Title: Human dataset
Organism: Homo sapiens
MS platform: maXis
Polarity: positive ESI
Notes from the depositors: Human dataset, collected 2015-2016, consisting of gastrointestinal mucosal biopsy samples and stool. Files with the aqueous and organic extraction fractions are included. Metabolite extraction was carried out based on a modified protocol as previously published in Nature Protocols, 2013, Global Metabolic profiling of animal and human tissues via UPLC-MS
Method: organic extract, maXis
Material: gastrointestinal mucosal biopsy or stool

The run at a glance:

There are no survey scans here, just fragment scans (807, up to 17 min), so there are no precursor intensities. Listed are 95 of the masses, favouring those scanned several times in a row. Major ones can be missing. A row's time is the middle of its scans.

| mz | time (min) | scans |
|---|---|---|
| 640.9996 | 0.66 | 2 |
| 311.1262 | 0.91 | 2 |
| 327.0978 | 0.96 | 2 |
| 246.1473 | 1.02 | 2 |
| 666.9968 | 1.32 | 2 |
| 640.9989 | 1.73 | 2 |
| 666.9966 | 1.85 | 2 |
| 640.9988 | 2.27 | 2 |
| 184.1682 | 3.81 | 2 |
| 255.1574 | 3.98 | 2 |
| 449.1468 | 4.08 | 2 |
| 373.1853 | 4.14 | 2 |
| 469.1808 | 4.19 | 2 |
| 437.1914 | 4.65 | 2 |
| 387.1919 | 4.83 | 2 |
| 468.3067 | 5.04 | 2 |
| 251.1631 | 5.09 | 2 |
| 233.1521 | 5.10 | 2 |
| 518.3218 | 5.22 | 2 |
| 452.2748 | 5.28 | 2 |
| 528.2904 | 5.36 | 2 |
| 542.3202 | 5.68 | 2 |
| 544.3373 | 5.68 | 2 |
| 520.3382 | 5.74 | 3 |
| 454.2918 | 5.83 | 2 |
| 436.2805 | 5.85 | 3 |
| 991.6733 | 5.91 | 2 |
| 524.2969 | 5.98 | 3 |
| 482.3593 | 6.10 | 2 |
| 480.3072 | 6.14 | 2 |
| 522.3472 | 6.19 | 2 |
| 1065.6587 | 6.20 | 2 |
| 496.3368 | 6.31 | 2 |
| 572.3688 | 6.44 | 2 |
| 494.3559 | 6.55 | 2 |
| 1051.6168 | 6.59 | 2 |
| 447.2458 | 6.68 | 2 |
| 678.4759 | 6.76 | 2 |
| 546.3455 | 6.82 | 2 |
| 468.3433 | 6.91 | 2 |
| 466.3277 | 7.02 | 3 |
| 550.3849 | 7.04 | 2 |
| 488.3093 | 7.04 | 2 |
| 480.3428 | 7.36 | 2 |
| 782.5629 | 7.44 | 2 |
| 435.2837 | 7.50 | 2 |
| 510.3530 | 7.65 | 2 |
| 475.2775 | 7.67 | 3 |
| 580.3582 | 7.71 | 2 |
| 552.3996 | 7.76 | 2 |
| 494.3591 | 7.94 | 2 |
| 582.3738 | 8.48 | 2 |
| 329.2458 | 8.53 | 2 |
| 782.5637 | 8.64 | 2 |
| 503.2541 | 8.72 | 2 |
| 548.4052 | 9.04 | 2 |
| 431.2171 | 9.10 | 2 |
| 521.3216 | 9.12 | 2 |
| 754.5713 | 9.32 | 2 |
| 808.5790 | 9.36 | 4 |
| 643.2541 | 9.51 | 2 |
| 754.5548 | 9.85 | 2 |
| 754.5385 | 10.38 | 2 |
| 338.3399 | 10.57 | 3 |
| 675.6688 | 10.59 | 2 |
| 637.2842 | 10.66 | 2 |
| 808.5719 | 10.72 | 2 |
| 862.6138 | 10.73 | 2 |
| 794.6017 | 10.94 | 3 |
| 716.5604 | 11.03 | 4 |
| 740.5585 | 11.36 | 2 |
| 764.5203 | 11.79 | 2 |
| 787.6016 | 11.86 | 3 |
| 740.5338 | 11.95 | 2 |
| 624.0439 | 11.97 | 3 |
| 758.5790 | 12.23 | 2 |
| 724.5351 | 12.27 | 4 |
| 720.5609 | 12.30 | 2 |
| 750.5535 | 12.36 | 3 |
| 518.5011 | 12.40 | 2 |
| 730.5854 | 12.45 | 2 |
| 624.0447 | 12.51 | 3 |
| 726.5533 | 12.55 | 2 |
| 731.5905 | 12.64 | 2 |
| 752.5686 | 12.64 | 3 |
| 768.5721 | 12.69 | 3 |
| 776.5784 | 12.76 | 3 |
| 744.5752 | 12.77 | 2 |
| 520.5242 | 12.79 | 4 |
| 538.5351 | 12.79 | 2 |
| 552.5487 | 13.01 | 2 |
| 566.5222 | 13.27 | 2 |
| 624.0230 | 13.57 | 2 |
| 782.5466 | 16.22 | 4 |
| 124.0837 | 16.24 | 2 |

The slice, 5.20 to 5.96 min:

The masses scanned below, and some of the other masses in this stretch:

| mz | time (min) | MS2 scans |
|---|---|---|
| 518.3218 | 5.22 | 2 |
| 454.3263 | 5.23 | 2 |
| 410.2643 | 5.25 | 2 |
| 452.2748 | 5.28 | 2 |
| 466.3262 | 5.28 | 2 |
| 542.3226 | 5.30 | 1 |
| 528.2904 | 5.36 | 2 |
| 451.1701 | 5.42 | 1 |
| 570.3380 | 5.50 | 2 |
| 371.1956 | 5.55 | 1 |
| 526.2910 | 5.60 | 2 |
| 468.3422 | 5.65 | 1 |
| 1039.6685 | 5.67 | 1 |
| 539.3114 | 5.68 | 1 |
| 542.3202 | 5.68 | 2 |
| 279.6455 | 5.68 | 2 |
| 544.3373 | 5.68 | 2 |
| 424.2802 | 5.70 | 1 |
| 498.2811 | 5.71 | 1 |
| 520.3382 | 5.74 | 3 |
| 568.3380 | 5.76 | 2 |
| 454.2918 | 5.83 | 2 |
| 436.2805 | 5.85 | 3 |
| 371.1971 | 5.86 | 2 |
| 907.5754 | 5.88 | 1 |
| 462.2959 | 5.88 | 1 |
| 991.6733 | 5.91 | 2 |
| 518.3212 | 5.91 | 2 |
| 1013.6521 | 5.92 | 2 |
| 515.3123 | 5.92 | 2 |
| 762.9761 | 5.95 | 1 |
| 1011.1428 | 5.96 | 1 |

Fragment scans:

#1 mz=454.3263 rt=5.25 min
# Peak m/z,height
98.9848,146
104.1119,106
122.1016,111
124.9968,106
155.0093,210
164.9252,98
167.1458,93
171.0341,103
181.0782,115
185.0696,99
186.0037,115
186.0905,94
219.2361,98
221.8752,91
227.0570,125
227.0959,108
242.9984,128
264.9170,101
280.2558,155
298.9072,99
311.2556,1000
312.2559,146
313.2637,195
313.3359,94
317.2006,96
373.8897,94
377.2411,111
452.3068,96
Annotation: Ion formula probably C22H49NO6P+. A better scan would help confirm this.
Annotated peaks: 155.0093 C3H8O5P+ | 311.2556 C19H35O3+ | 377.2411 C19H38O5P+

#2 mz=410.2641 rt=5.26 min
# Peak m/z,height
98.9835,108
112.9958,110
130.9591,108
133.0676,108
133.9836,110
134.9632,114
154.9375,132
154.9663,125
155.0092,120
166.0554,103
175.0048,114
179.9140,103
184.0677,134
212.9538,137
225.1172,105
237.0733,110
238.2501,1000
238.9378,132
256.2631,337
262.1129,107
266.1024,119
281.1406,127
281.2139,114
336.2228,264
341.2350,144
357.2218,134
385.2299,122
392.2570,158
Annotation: Ion formula probably C19H41NO6P+.

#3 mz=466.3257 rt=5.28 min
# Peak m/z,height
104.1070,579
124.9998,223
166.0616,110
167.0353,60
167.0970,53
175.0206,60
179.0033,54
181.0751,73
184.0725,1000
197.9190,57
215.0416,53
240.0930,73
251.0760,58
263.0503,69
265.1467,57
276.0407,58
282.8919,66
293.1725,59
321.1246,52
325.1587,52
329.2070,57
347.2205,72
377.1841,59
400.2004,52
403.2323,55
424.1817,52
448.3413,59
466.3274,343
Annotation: Probably LPC O-15:1, C23H48NO6P, as [M+H]+. A better scan would help confirm this.
Annotated peaks: 104.1070 C5H14NO+ | 124.9998 C2H6O4P+ | 166.0616 C5H13NO3P+ | 329.2070 C14H34O6P+ (loss of C9H15N) | 466.3274 precursor

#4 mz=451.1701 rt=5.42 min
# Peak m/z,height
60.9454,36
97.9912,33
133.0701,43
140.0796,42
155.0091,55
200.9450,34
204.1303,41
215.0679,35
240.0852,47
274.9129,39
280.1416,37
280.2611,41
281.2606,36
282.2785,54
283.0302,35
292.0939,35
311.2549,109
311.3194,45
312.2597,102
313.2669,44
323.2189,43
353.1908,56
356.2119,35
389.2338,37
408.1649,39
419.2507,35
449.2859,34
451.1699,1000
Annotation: Ion formula probably C24H28NaO7+. Another ion of the same compound would help confirm this.

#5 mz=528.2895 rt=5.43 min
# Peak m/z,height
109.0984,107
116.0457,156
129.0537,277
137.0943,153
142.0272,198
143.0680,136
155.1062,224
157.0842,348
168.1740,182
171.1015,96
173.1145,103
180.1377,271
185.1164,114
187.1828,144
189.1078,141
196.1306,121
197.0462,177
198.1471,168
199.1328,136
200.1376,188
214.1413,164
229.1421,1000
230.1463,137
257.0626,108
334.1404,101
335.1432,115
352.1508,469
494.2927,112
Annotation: Ion formula probably C23H47NO10P+.
Annotated peaks: 129.0537 C6H9O3+ | 137.0943 C9H13O+ | 155.1062 C9H15O2+ | 157.0842 C8H13O3+ | 168.1740 C11H22N+ | 171.1015 C9H15O3+ | 180.1377 C11H18NO+ | 185.1164 C10H17O3+ | 197.0462 C12H7NO2+• | 198.1471 C11H20NO2+ | 199.1328 C11H19O3+ | 229.1421 C12H21O4+ | 335.1432 C11H28O9P+ (loss of C12H19NO) | 352.1508 C14H27NO7P+ (loss of C9H20O3)

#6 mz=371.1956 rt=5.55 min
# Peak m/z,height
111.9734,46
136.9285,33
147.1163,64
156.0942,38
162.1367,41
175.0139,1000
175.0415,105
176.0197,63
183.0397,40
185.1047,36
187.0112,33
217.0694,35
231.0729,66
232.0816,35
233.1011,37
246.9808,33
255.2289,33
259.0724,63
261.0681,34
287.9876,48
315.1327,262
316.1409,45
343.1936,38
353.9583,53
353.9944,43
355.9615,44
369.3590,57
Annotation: Ion formula probably C21H27N2O4+. A better scan would help confirm this.

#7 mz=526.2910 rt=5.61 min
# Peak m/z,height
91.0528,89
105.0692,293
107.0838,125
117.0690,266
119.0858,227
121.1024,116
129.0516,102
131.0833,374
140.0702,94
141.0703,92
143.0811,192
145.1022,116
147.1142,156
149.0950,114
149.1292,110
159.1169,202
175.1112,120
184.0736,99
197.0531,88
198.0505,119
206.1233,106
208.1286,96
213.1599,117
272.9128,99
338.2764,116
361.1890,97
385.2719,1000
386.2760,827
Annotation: The ion is C27H45NO7P+.

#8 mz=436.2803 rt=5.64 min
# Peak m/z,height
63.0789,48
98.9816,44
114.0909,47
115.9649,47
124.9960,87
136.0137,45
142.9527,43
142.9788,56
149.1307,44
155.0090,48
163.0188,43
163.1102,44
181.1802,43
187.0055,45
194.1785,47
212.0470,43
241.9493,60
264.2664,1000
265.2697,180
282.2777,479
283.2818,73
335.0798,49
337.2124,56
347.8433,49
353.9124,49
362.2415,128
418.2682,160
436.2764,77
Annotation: Ion formula probably C21H43NO6P+.
Annotated peaks: 114.0909 C6H12NO+ | 142.9527 C4O4P+ | 149.1307 C11H17+ | 155.0090 C3H8O5P+ | 163.1102 C11H15O+ | 212.0470 C9H11NO3P+ | 264.2664 C18H34N+ (loss of C3H9O6P) | 282.2777 C18H36NO+ (loss of C3H7O5P) | 337.2124 C16H34O5P+ (loss of C5H9NO) | 362.2415 C18H37NO4P+ (loss of C3H6O2) | 418.2682 C21H41NO5P+ (loss of H2O) | 436.2764 precursor

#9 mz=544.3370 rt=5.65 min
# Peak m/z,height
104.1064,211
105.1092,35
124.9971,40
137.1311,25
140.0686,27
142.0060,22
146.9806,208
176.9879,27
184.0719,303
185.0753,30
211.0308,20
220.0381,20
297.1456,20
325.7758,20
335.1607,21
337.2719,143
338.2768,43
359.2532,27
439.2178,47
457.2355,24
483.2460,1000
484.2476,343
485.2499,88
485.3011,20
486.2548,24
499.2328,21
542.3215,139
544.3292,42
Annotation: The ion is C28H51NO7P+. Some main peaks are unassigned, so the spectrum may be mixed.

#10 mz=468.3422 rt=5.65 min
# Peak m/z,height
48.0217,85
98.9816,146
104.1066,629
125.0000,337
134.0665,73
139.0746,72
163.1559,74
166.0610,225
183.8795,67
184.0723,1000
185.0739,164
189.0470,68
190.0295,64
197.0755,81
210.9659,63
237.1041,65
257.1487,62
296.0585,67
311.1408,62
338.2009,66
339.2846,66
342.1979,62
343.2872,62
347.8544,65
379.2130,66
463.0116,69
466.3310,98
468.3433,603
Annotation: Tentatively the lipid LPC O-15:0 (C23H50NO6P, [M+H]+).
Annotated peaks: 104.1066 C5H14NO+ | 125.0000 C2H6O4P+ | 139.0746 C8H11O2+ | 166.0610 C5H13NO3P+ | 257.1487 C10H26O5P+ | 468.3433 precursor

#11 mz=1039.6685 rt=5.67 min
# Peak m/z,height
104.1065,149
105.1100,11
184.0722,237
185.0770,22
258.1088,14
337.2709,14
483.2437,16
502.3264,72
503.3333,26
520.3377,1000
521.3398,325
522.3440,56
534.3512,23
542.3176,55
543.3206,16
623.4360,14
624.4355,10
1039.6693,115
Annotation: Ion formula probably C52H101N2O14P2+. Some main peaks are unassigned, so the spectrum may be mixed.

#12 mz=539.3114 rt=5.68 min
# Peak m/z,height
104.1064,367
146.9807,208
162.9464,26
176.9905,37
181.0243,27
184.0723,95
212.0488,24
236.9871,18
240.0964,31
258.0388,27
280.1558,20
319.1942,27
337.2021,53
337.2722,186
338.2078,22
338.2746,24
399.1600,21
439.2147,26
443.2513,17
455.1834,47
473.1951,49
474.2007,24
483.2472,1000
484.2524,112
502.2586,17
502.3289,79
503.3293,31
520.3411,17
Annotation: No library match. No confident formula. Precursor loses C4H8 to 483.2472. Fragments with one fitting formula: 104.1064 C5H14NO+.

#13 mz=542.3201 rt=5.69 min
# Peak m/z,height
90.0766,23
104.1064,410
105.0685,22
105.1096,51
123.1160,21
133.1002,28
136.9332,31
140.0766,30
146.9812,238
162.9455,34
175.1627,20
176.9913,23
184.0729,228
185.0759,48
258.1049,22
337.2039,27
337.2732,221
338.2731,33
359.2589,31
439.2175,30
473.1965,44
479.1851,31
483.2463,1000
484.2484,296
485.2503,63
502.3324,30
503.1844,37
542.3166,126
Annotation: C26H50NNaO7P+; most likely C26H50NO7P as [M+Na]+. No structure assigned.
Annotated peaks: 104.1064 C5H14NO+ | 146.9812 C2H5NaO4P+ | 337.2732 C21H37O3+ | 483.2463 C23H41NaO7P+ (loss of C3H9N) | 542.3166 precursor

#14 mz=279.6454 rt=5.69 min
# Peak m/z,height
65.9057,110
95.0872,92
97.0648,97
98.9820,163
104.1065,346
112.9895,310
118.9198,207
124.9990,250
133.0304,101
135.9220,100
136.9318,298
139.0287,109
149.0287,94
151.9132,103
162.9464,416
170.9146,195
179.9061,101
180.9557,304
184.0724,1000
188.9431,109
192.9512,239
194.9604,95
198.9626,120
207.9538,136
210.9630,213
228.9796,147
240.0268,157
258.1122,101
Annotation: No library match. No confident formula.

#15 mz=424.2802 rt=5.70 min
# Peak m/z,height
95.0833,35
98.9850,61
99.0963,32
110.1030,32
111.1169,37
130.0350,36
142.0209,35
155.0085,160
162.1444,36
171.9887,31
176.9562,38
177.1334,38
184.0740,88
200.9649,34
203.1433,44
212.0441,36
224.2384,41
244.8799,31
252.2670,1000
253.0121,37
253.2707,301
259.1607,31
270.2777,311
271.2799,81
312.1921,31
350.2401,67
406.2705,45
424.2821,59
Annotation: Ion formula probably C20H43NO6P+. A better scan would help confirm this.
Annotated peaks: 252.2670 C17H34N+ (loss of C3H9O6P) | 270.2777 C17H36NO+ (loss of C3H7O5P) | 406.2705 C20H41NO5P+ (loss of H2O) | 424.2821 precursor

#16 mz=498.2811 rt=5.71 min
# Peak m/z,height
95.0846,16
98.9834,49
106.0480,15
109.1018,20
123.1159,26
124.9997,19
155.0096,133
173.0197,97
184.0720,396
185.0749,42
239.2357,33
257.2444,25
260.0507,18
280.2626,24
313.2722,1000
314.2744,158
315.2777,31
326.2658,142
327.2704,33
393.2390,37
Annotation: Tentatively the lipid LPS 16:0 (C22H44NO9P, [M+H]+).
Annotated peaks: 98.9834 H4O4P+ | 155.0096 C3H8O5P+ | 173.0197 C3H10O6P+ | 313.2722 C19H37O3+ (loss of C3H8NO6P) | 326.2658 C19H36NO3+ (loss of C3H9O6P)

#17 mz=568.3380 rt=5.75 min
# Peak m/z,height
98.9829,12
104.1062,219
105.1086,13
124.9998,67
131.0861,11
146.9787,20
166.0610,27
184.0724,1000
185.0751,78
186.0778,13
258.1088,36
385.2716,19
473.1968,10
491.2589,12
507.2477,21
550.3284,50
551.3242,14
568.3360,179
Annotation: Probably LPC 22:6, C30H50NO7P, as [M+H]+.
Annotated peaks: 104.1062 C5H14NO+ | 124.9998 C2H6O4P+ | 550.3284 C30H49NO6P+ (loss of H2O) | 568.3360 precursor

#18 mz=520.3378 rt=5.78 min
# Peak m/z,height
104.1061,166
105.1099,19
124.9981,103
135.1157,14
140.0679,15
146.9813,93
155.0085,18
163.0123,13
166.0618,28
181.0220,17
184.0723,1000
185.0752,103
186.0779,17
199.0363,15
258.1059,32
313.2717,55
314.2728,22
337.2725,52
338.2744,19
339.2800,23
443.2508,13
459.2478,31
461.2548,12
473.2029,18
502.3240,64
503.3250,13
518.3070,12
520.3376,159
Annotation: Comes out with scan 13, and together they fit one molecule, C26H50NO7P, as [M+Na]+ there and [M+H]+ here. The ion is then C26H51NO7P+.
Annotated peaks: 104.1061 C5H14NO+ | 313.2717 C19H37O3+ | 337.2725 C21H37O3+ (loss of C5H14NO4P) | 502.3240 C26H49NO6P+ (loss of H2O) | 520.3376 precursor

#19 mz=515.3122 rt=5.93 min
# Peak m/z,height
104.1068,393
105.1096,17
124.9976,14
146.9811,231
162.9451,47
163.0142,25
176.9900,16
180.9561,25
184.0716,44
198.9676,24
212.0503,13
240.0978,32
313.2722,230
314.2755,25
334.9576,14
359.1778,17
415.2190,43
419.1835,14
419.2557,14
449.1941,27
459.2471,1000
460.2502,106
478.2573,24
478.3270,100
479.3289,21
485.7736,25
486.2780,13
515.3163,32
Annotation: Ion formula probably C26H47N2O6S+. Another ion of the same compound would help confirm this. Some main peaks are unassigned, so the spectrum may be mixed.

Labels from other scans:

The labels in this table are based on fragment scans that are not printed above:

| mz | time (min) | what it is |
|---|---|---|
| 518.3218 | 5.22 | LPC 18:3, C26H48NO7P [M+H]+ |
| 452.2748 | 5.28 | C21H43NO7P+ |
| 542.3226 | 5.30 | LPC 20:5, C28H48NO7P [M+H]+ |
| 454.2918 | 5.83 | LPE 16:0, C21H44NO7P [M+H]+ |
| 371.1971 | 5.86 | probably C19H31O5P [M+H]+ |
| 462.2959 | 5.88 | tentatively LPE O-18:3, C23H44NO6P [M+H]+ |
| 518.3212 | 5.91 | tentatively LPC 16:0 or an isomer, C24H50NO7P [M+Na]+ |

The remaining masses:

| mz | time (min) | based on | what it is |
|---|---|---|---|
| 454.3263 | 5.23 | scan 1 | tentatively C22H49NO6P+ |
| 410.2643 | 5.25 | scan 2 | tentatively C19H41NO6P+ |
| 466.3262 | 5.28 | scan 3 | likely LPC O-15:1, C23H48NO6P [M+H]+ |
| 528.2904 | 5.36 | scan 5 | tentatively C23H47NO10P+ |
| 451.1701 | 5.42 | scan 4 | tentatively C24H28NaO7+ |
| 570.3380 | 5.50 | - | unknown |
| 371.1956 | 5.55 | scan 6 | tentatively C21H27N2O4+ |
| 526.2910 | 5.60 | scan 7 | probably C27H45NO7P+ |
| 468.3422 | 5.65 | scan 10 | tentatively LPC O-15:0, C23H50NO6P [M+H]+ |
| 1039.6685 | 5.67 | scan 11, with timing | probably [2M+H]+ of the molecule that gives 520.3382 (C26H50NO7P) |
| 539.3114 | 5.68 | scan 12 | unknown |
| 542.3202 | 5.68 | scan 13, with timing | probably [M+Na]+ of the molecule that gives 520.3382 (C26H50NO7P) |
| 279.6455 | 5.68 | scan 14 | unknown |
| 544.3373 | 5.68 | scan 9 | probably C28H51NO7P+ (the spectrum may be mixed) |
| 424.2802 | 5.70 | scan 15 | tentatively C20H43NO6P+ |
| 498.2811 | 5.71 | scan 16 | tentatively LPS 16:0, C22H44NO9P [M+H]+ |
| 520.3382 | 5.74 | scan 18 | probably C26H50NO7P [M+H]+ |
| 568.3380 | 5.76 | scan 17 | likely LPC 22:6, C30H50NO7P [M+H]+ |
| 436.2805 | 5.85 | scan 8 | tentatively C21H43NO6P+ |
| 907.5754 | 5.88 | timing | probably [2M+H]+ of the molecule that gives 454.2918 (LPE 16:0) |
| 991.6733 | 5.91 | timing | probably [2M+H]+ of the molecule that gives 518.3212 (tentatively LPC 16:0 or an isomer) |
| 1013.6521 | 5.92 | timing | probably [2M+Na]+ of the molecule that gives 518.3212 (tentatively LPC 16:0 or an isomer) |
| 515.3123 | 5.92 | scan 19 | tentatively C26H47N2O6S+ (the spectrum may be mixed) |
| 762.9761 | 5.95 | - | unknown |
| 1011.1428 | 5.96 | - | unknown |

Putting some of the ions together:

- At 5.74 min, 3 masses probably come from one molecule, C26H50NO7P: 520.3382 [M+H]+, 542.3202 [M+Na]+ and 1039.6685 [2M+H]+.
- At 5.83 min, 2 masses probably come from one molecule, LPE 16:0 (C21H44NO7P): 454.2918 [M+H]+ and 907.5754 [2M+H]+.
- At 5.91 min, 3 masses probably come from one molecule, tentatively LPC 16:0 or an isomer (C24H50NO7P): 518.3212 [M+Na]+, 991.6733 [2M+H]+ and 1013.6521 [2M+Na]+.